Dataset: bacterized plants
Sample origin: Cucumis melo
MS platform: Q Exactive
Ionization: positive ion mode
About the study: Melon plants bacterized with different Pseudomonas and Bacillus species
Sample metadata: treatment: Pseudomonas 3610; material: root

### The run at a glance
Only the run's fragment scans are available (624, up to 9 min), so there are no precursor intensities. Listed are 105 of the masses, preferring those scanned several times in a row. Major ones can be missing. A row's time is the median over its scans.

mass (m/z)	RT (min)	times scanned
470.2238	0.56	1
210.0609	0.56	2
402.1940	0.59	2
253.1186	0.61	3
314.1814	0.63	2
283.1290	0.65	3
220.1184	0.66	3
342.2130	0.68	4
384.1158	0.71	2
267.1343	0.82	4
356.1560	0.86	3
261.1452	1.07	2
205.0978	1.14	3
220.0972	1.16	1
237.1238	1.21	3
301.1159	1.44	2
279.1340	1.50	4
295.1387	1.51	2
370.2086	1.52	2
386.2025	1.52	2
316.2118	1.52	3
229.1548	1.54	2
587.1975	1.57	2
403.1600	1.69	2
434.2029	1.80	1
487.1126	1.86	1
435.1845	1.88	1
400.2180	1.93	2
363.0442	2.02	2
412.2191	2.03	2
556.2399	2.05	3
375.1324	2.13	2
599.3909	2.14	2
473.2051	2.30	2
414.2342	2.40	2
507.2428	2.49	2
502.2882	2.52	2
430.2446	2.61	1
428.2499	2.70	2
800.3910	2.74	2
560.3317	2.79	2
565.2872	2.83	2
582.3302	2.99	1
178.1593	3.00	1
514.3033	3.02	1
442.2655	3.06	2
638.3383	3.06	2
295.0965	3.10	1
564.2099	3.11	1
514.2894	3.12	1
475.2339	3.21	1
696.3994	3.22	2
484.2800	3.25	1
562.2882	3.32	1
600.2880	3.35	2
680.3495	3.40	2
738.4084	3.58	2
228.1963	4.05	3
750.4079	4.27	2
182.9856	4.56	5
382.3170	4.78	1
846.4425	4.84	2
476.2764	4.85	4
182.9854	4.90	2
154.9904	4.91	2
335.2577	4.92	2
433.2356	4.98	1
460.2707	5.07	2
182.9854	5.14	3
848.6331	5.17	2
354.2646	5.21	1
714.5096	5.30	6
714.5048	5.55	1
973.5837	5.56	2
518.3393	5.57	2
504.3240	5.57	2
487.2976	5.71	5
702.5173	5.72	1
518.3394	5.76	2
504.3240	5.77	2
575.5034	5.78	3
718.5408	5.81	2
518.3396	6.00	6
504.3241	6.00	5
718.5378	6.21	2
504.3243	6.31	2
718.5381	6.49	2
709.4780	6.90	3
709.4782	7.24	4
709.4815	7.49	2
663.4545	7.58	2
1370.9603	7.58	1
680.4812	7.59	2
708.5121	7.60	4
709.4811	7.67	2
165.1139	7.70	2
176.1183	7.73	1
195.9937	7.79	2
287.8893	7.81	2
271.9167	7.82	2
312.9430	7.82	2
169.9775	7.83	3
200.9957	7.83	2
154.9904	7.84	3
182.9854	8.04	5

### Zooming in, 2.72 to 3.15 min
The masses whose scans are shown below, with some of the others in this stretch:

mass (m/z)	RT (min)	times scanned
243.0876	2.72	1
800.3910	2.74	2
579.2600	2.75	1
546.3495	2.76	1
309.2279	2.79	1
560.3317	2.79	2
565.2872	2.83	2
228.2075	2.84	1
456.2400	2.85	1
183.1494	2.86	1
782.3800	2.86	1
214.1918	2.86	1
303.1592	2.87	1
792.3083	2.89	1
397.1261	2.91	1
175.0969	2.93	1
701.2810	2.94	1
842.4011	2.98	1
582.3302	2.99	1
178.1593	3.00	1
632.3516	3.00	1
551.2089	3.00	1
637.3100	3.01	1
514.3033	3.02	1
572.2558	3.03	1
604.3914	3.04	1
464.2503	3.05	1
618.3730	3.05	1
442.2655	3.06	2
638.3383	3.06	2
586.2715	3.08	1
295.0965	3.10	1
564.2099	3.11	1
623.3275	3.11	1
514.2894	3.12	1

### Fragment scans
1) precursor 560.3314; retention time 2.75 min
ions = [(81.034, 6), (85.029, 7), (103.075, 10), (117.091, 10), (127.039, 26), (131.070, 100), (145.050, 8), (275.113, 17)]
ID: Tentative composition C24H50NO13+. Confidence 0.68.
Peak assignments: 81.034: C5H5O+; 85.029: C4H5O2+; 103.075: C5H11O2+; 117.091: C6H13O2+; 127.039: C6H7O3+; 131.070: C6H11O3+; 145.050: C6H9O4+; 275.113: C12H19O7+

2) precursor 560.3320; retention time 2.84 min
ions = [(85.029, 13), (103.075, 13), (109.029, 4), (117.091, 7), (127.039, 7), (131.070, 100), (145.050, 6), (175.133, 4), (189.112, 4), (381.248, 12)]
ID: Tentative composition C24H50NO13+. Confidence 0.68.
Peak assignments: 85.029: C4H5O2+; 103.075: C5H11O2+; 109.029: C6H5O2+; 117.091: C6H13O2+; 127.039: C6H7O3+; 131.070: C6H11O3+; 145.050: C6H9O4+; 175.133: C9H19O3+; 189.112: C9H17O4+; 381.248: C18H37O8+

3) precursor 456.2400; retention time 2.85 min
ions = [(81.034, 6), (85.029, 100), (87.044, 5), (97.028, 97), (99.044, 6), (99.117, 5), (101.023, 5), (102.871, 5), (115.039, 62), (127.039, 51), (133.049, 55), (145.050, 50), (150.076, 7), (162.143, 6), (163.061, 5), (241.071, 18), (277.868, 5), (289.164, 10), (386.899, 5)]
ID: Formula candidates: C26H34NO6+, score 0.37. Small ions: 115.039 C5H7O3+, 101.023 C4H5O3+, 99.044 C5H7O2+, 97.028 C5H5O2+, 87.044 C4H7O2+, 85.029 C4H5O2+, 81.034 C5H5O+.

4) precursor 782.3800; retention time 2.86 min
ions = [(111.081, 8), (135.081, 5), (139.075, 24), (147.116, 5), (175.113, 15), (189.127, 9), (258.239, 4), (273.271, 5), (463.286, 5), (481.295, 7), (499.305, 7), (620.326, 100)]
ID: C39H60NO13S+; most likely C39H59NO13S as [M+H]+. No structure assigned. Confidence 0.76. Likely class: Steroids and steroid derivatives. A better scan would help confirm this.
Peak assignments: 111.081: C7H11O+; 135.081: C9H11O+; 139.075: C8H11O2+; 147.116: C11H15+; 175.113: C12H15O+; 189.127: C13H17O+; 481.295: C30H41O5+; 499.305: C30H43O6+; 620.326: C33H50NO8S+

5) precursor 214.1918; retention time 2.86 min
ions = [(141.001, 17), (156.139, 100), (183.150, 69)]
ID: Tentative composition C11H24N3O+. Confidence 0.72.
Peak assignments: 156.139: C9H18NO+ loss of C2H6N2; 183.150: C10H19N2O+ loss of CH5N

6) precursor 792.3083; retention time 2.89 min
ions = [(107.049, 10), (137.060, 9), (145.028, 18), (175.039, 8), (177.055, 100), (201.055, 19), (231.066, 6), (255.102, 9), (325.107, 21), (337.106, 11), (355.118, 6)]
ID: Tentative composition C38H50NO17+. This ion alone may not settle the call. Confidence 0.72.
Peak assignments: 107.049: C7H7O+; 137.060: C8H9O2+; 145.028: C9H5O2+; 175.039: C10H7O3+; 177.055: C10H9O3+; 201.055: C12H9O3+; 231.066: C13H11O4+; 255.102: C16H15O3+; 325.107: C19H17O5+; 337.106: C20H17O5+; 355.118: C20H19O6+

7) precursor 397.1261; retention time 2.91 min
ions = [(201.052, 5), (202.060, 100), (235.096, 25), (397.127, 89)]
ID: C20H22NaO7+; most likely C20H22O7 as [M+Na]+. No structure assigned. Confidence 0.82.
Chance of each structure for C20H22O7 [M+Na]+: COc1cc(C(=O)C(CO)Oc2ccc(C=CCO)cc2OC)ccc1O (in silico), p=14%; none of these, p=86%
Peak assignments: 201.052: C10H10NaO3+; 202.060: C10H11NaO3+•; 235.096: C13H15O4+; 397.127: precursor

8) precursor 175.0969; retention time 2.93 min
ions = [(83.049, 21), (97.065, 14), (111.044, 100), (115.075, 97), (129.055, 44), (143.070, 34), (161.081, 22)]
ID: Likely Dimethyl adipate, COC(=O)CCCCC(=O)OC (C8H14O4, [M+H]+). Confidence 0.75. Likely class: Fatty Acyls.
Chance of each structure for C8H14O4 [M+H]+: Dimethyl adipate, COC(=O)CCCCC(=O)OC, p=75%; none of these, p=25%
Peak assignments: 83.049: C5H7O+ loss of C3H8O3; 97.065: C6H9O+ loss of C2H6O3; 111.044: C6H7O2+; 115.075: C6H11O2+ (*CCCCC(=O)OC); 129.055: C6H9O3+ loss of C2H6O; 143.070: C7H11O3+ loss of CH4O; 161.081: C7H13O4+ loss of CH2

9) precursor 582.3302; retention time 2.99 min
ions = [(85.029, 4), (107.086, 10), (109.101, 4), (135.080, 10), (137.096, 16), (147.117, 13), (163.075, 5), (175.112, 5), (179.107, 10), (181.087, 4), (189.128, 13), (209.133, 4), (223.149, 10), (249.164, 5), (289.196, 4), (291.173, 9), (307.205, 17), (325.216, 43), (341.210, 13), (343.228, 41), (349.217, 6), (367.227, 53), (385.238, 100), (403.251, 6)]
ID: [M+NH4]+ of C30H44O10; a weak lead is CC(=O)C1C(O)CC2(C)C3CC=C4C(CC(OC5OC(CO)C(O)C(O)C5O)C(=O)C4(C)C)C3(C)C(=O)CC12C or something close to it. Confidence 0.51. Likely class: Steroids and steroid derivatives.
Chance of each structure for C30H44O10 [M+NH4]+: CC(=O)C1C(O)CC2(C)C3CC=C4C(CC(OC5OC(CO)C(O)C(O)C5O)C(=O)C4(C)C)C3(C)C(=O)CC12C, p=39%; none of these, p=61%
Peak assignments: 85.029: C4H5O2+; 107.086: C8H11+; 109.101: C8H13+; 135.080: C9H11O+; 137.096: C9H13O+; 147.117: C11H15+; 163.075: C10H11O2+; 175.112: C12H15O+; 179.107: C11H15O2+; 181.087: C10H13O3+; 189.128: C13H17O+; 209.133: C16H17+; 223.149: C17H19+; 249.164: C19H21+; 289.196: C22H25+; 307.205: C22H27O+; 325.216: C22H29O2+; 341.210: C22H29O3+; 343.228: C22H31O3+; 385.238: C24H33O4+

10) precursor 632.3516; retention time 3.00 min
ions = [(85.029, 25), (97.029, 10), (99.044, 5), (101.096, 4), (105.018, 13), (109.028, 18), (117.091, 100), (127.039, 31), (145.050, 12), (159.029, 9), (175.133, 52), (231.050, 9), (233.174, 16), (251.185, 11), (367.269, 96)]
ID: Formula candidates: C27H54NO15+, score 0.54. If right, neutral C27H50O15, [M+NH4]+. Assuming C27H54NO15+: fragment formulas: 367.269 C18H39O7+, 251.185 C12H27O5+, 233.174 C12H25O4+, 231.050 C9H11O7+, 175.133 C9H19O3+, 159.029 C6H7O5+, 145.050 C6H9O4+, 127.039 C6H7O3+, 117.091 C6H13O2+, 109.028 C6H5O2+, 105.018 C3H5O4+, 101.096 C6H13O+, 99.044 C5H7O2+, 97.029 C5H5O2+, 85.029 C4H5O2+.

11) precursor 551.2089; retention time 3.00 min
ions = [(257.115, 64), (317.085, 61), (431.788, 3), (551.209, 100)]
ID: Tentative composition C25H36NaO12+. A better scan would help confirm this. Confidence 0.89.
Peak assignments: 257.115: C14H18NaO3+; 317.085: C11H18NaO9+; 551.209: precursor

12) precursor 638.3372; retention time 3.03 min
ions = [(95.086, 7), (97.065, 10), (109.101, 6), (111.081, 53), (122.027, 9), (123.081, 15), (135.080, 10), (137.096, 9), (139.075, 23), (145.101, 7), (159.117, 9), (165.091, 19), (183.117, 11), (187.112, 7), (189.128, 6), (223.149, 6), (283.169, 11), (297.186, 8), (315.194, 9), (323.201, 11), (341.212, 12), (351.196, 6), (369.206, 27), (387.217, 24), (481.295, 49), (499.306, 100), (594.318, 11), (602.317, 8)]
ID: Tentative composition C33H52NO9S+. Confidence 0.76.
Peak assignments: 95.086: C7H11+; 97.065: C6H9O+; 109.101: C8H13+; 111.081: C7H11O+; 122.027: C3H8NO2S+; 123.081: C8H11O+; 135.080: C9H11O+; 137.096: C9H13O+; 139.075: C8H11O2+; 145.101: C11H13+; 159.117: C12H15+; 165.091: C10H13O2+; 183.117: C14H15+; 187.112: C13H15O+; 189.128: C13H17O+; 223.149: C17H19+; 283.169: C19H23O2+; 297.186: C20H25O2+; 323.201: C22H27O2+; 341.212: C22H29O3+; 351.196: C23H27O3+; 369.206: C23H29O4+; 387.217: C23H31O5+; 481.295: C30H41O5+; 499.306: C30H43O6+; 602.317: C33H48NO7S+ loss of 2 H2O

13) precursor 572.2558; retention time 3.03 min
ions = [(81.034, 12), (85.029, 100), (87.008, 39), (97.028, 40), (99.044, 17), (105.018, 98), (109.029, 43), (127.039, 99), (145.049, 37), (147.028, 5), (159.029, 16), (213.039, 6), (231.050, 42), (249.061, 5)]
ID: C23H42NO15+; most likely C23H38O15 as [M+NH4]+. No structure assigned. Confidence 0.99.
Peak assignments: 81.034: C5H5O+; 85.029: C4H5O2+; 87.008: C3H3O3+; 97.028: C5H5O2+; 99.044: C5H7O2+; 105.018: C3H5O4+; 109.029: C6H5O2+; 127.039: C6H7O3+; 145.049: C6H9O4+; 147.028: C5H7O5+; 159.029: C6H7O5+; 213.039: C9H9O6+; 231.050: C9H11O7+; 249.061: C9H13O8+

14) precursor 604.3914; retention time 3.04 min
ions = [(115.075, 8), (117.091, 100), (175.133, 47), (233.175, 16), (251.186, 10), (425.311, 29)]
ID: C27H58NO13+; most likely C27H54O13 as [M+NH4]+. No structure assigned. Confidence 0.81.
Chance of each structure for C27H54O13 [M+NH4]+: CC(O)COC(C)COC(C)COC(C)COC(C)COC(C)COC(C)COC1OC(CO)C(O)C(O)C1O (in silico), p=14%; CC(CO)OCC(C)OCC(C)OCC(C)OCC(C)OCC(C)OCC(C)OC1OC(CO)C(O)C(O)C1O (in silico), p=4%; none of these, p=82%
Peak assignments: 115.075: C6H11O2+; 117.091: C6H13O2+; 175.133: C9H19O3+; 233.175: C12H25O4+; 251.186: C12H27O5+; 425.311: C21H45O8+

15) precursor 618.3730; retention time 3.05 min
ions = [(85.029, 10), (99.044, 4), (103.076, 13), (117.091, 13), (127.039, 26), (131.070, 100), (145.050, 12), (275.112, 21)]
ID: Formula candidates: C27H56NO14+, score 0.16; C31H53N3NaO8+, score 0.10. Small ions: 131.070 C6H11O3+, 103.076 C5H11O2+, 85.029 C4H5O2+.

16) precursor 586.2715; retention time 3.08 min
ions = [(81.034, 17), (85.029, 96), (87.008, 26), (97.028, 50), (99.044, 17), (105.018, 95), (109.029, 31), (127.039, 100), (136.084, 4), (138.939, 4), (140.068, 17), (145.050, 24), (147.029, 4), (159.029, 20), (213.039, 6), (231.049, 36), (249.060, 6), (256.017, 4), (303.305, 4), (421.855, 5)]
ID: C24H44NO15+; most likely C24H40O15 as [M+NH4]+. No structure assigned. Confidence 0.98.
Peak assignments: 81.034: C5H5O+; 85.029: C4H5O2+; 87.008: C3H3O3+; 97.028: C5H5O2+; 99.044: C5H7O2+; 105.018: C3H5O4+; 109.029: C6H5O2+; 127.039: C6H7O3+; 145.050: C6H9O4+; 147.029: C5H7O5+; 159.029: C6H7O5+; 213.039: C9H9O6+; 231.049: C9H11O7+; 249.060: C9H13O8+

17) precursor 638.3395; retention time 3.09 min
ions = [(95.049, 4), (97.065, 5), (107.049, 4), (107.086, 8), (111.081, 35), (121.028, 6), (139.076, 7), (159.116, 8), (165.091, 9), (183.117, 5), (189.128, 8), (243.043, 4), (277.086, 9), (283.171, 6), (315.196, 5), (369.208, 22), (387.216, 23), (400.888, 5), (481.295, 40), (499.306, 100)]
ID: Tentative composition C33H52NO9S+. Confidence 0.76.
Peak assignments: 95.049: C6H7O+; 97.065: C6H9O+; 107.049: C7H7O+; 107.086: C8H11+; 111.081: C7H11O+; 121.028: C7H5O2+; 139.076: C8H11O2+; 165.091: C10H13O2+; 183.117: C14H15+; 189.128: C13H17O+; 277.086: C18H13O3+; 283.171: C19H23O2+; 315.196: C20H27O3+; 369.208: C23H29O4+; 387.216: C23H31O5+; 481.295: C30H41O5+; 499.306: C30H43O6+

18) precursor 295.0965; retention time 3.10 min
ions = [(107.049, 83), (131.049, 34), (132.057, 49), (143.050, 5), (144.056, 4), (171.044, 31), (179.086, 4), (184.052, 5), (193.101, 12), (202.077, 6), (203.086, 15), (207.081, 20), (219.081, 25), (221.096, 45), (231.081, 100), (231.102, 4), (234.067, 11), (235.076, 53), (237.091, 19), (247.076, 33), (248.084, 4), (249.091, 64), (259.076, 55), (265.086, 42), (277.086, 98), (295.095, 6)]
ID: Ion formula C18H15O4+; adduct and structure open. Confidence 0.99.
Chance of each structure for C18H14O4 [M+H]+: O=CC#Cc1ccc2c(c1)C(CO)C(c1ccc(O)cc1)O2 (in silico), p=10%; none of these, p=90%
Peak assignments: 107.049: C7H7O+; 131.049: C9H7O+; 132.057: C9H8O+•; 143.050: C10H7O+; 171.044: C11H7O2+; 179.086: C14H11+; 193.101: C15H13+; 203.086: C16H11+ loss of C2H4O4; 207.081: C15H11O+ loss of C3H4O3; 219.081: C16H11O+ loss of C2H4O3; 221.096: C16H13O+ loss of C2H2O3; 231.081: C17H11O+ loss of CH2O2 + H2O; 234.067: C16H10O2+•; 235.076: C16H11O2+ loss of C2H4O2; 237.091: C16H13O2+ loss of C2H2O2; 247.076: C17H11O2+ loss of CH4O2; 249.091: C17H13O2+ loss of CH2O2; 259.076: C18H11O2+ loss of 2 H2O; 265.086: C17H13O3+ loss of CH2O; 277.086: C18H13O3+ loss of H2O; 295.095: precursor

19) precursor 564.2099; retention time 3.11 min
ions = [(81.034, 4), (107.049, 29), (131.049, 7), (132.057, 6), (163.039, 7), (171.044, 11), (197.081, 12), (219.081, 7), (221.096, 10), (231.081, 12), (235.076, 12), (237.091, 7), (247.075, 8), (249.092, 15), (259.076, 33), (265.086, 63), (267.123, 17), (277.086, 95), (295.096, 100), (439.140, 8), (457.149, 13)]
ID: Tentative composition C27H34NO12+. Confidence 0.54.
Peak assignments: 81.034: C5H5O+; 107.049: C7H7O+; 131.049: C9H7O+; 163.039: C9H7O3+; 171.044: C11H7O2+; 197.081: C10H13O4+; 219.081: C16H11O+; 221.096: C16H13O+; 231.081: C17H11O+; 235.076: C16H11O2+; 237.091: C16H13O2+; 247.075: C17H11O2+; 249.092: C17H13O2+; 259.076: C18H11O2+; 265.086: C17H13O3+; 267.123: C14H19O5+; 277.086: C18H13O3+; 295.096: C18H15O4+; 439.140: C24H23O8+; 457.149: C24H25O9+

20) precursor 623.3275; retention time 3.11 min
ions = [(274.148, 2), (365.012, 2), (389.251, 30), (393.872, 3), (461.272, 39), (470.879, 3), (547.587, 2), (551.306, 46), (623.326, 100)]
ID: Formula candidates: C33H53O7P2+, score 0.46.

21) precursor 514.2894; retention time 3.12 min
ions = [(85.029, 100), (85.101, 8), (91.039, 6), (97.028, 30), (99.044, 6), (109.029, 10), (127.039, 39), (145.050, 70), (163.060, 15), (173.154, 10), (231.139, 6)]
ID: Formula candidates: C26H41N3NaO6+, score 0.19; C24H46NNaO7P+, score 0.08. Small ions: 127.039 C6H7O3+, 109.029 C6H5O2+, 99.044 C5H7O2+, 97.028 C5H5O2+, 91.039 C3H7O3+, 85.101 C6H13+, 85.029 C4H5O2+.

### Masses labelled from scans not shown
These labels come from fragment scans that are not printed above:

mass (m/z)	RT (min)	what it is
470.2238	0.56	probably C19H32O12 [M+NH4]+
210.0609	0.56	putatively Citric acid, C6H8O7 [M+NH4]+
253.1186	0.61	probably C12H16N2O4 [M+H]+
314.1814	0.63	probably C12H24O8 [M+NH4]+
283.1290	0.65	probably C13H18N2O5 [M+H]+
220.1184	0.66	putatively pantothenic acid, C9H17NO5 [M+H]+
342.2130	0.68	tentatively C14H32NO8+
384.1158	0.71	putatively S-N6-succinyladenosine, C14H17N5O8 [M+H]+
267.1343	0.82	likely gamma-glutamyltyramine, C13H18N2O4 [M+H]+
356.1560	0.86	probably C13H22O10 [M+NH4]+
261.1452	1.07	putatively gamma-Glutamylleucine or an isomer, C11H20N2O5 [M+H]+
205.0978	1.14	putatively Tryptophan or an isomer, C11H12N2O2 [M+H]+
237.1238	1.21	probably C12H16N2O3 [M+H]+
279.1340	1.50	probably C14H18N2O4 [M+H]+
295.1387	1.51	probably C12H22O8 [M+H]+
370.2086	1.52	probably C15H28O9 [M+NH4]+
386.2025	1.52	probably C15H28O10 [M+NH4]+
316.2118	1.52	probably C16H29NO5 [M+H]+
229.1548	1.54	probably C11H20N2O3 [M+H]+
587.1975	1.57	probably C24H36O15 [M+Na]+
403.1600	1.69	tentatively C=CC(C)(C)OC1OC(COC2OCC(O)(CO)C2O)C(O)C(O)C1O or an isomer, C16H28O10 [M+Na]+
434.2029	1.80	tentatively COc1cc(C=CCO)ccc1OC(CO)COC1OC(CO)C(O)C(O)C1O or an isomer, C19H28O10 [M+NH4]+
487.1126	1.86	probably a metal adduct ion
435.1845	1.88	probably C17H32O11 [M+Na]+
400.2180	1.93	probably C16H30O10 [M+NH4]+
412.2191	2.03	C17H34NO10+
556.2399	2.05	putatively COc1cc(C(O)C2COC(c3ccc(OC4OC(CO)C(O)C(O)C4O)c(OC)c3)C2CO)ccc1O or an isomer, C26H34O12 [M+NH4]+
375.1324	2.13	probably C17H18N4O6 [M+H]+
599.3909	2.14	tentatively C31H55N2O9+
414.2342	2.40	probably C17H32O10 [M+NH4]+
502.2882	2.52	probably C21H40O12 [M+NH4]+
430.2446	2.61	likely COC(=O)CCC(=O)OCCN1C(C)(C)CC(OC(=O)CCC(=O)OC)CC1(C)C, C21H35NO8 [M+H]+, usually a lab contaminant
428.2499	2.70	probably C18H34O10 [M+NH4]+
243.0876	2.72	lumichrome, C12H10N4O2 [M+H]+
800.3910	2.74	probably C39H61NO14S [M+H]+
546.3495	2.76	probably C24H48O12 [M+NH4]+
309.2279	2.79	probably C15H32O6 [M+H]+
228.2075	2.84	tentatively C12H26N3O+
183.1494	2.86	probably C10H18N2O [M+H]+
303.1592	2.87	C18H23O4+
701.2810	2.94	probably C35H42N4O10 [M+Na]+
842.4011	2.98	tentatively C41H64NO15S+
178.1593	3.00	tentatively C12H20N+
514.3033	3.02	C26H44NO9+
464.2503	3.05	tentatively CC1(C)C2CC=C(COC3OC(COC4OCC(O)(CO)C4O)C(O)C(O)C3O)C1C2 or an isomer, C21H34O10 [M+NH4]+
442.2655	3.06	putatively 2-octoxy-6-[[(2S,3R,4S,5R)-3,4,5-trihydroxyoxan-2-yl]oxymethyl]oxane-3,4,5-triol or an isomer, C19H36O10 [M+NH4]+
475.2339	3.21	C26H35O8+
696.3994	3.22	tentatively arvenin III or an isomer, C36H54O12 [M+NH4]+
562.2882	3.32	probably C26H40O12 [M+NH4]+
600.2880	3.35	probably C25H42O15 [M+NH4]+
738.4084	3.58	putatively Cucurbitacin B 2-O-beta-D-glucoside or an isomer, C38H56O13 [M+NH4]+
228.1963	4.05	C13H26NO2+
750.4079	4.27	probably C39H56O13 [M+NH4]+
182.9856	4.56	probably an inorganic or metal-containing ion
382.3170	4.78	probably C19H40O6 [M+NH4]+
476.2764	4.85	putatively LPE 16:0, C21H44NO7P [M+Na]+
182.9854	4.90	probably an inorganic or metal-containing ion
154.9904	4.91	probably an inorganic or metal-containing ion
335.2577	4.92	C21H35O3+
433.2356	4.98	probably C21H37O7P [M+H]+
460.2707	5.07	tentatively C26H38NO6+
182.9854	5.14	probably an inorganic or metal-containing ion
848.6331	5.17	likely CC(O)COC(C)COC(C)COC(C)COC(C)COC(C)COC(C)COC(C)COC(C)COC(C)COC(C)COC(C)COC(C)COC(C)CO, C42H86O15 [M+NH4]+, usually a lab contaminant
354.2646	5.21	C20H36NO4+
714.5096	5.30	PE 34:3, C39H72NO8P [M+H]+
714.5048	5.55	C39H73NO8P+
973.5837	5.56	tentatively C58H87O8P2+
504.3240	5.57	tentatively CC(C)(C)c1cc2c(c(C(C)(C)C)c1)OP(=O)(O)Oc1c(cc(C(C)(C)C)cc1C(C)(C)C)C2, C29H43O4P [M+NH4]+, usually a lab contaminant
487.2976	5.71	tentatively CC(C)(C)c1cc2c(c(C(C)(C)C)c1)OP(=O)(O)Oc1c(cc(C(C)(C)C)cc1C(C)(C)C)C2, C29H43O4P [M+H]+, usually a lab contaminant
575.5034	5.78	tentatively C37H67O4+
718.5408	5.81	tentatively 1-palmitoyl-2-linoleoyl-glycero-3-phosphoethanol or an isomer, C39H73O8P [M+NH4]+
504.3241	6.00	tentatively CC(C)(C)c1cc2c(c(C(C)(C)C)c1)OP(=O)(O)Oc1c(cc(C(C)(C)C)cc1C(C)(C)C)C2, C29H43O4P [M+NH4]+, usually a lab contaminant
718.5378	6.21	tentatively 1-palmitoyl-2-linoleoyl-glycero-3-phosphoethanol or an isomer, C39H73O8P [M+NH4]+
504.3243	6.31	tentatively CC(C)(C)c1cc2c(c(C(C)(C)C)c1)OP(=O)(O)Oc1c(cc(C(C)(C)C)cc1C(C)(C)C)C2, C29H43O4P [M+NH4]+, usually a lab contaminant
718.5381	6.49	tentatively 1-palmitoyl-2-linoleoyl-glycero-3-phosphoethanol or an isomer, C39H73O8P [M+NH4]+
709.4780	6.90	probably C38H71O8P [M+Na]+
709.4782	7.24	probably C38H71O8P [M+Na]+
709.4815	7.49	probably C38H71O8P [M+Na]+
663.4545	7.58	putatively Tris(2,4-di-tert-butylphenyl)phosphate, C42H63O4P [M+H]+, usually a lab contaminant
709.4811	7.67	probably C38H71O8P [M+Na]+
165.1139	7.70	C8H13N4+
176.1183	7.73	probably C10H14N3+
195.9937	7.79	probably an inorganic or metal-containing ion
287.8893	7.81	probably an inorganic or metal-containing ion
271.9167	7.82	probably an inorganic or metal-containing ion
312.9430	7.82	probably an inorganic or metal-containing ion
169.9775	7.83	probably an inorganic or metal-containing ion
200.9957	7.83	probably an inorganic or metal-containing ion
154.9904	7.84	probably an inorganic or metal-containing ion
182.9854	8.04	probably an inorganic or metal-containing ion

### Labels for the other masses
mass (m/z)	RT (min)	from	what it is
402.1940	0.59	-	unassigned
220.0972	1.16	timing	probably [M+H-NH3]+ of the molecule that gives 237.1238 (C12H16N2O3)
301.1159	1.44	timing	probably [M+Na]+ of the molecule that gives 279.1340 (C14H18N2O4)
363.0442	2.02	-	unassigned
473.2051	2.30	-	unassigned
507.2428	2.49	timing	probably [M+Na]+ of the molecule that gives 502.2882 (C21H40O12)
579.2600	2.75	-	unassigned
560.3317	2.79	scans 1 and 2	tentatively C24H50NO13+
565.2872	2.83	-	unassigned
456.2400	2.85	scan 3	unassigned
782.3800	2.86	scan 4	probably C39H59NO13S [M+H]+
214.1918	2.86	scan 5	tentatively C11H24N3O+
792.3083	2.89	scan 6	tentatively C38H50NO17+
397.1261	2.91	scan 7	probably C20H22O7 [M+Na]+
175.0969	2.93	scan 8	likely Dimethyl adipate, C8H14O4 [M+H]+, usually a lab contaminant
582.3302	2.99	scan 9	tentatively CC(=O)C1C(O)CC2(C)C3CC=C4C(CC(OC5OC(CO)C(O)C(O)C5O)C(=O)C4(C)C)C3(C)C(=O)CC12C or an isomer, C30H44O10 [M+NH4]+
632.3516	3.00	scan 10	unassigned
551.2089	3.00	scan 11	tentatively C25H36NaO12+
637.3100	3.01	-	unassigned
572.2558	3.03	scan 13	probably C23H38O15 [M+NH4]+
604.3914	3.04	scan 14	probably C27H54O13 [M+NH4]+
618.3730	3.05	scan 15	unassigned
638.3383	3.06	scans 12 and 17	tentatively C33H52NO9S+
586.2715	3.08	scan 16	probably C24H40O15 [M+NH4]+
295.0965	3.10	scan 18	C18H15O4+
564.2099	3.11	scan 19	tentatively C27H34NO12+
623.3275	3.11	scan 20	unassigned
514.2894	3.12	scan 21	unassigned
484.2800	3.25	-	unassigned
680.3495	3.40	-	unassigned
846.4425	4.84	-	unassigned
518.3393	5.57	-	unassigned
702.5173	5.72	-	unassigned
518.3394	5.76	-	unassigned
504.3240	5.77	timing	probably [M+NH4]+ of the molecule that gives 487.2976 (C29H43O4P), usually a lab contaminant
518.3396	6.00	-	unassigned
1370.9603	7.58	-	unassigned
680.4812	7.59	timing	probably [M+NH4]+ of the molecule that gives 663.4545 (putatively Tris(2,4-di-tert-butylphenyl)phosphate), usually a lab contaminant
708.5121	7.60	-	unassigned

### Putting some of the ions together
- At 1.21 min, 2 masses probably come from one molecule, C12H16N2O3: 237.1238 [M+H]+ and 220.0972 [M+H-NH3]+.
- At 1.50 min, 2 masses probably come from one molecule, C14H18N2O4: 279.1340 [M+H]+ and 301.1159 [M+Na]+.
- At 2.52 min, 2 masses probably come from one molecule, C21H40O12: 502.2882 [M+NH4]+ and 507.2428 [M+Na]+.
- At 5.71 min, 2 masses probably come from one molecule, tentatively CC(C)(C)c1cc2c(c(C(C)(C)C)c1)OP(=O)(O)Oc1c(cc(C(C)(C)C)cc1C(C)(C)C)C2 (C29H43O4P), usually a lab contaminant: 487.2976 [M+H]+ and 504.3240 [M+NH4]+.
- At 7.58 min, 2 masses probably come from one molecule, putatively Tris(2,4-di-tert-butylphenyl)phosphate (C42H63O4P), usually a lab contaminant: 663.4545 [M+H]+ and 680.4812 [M+NH4]+.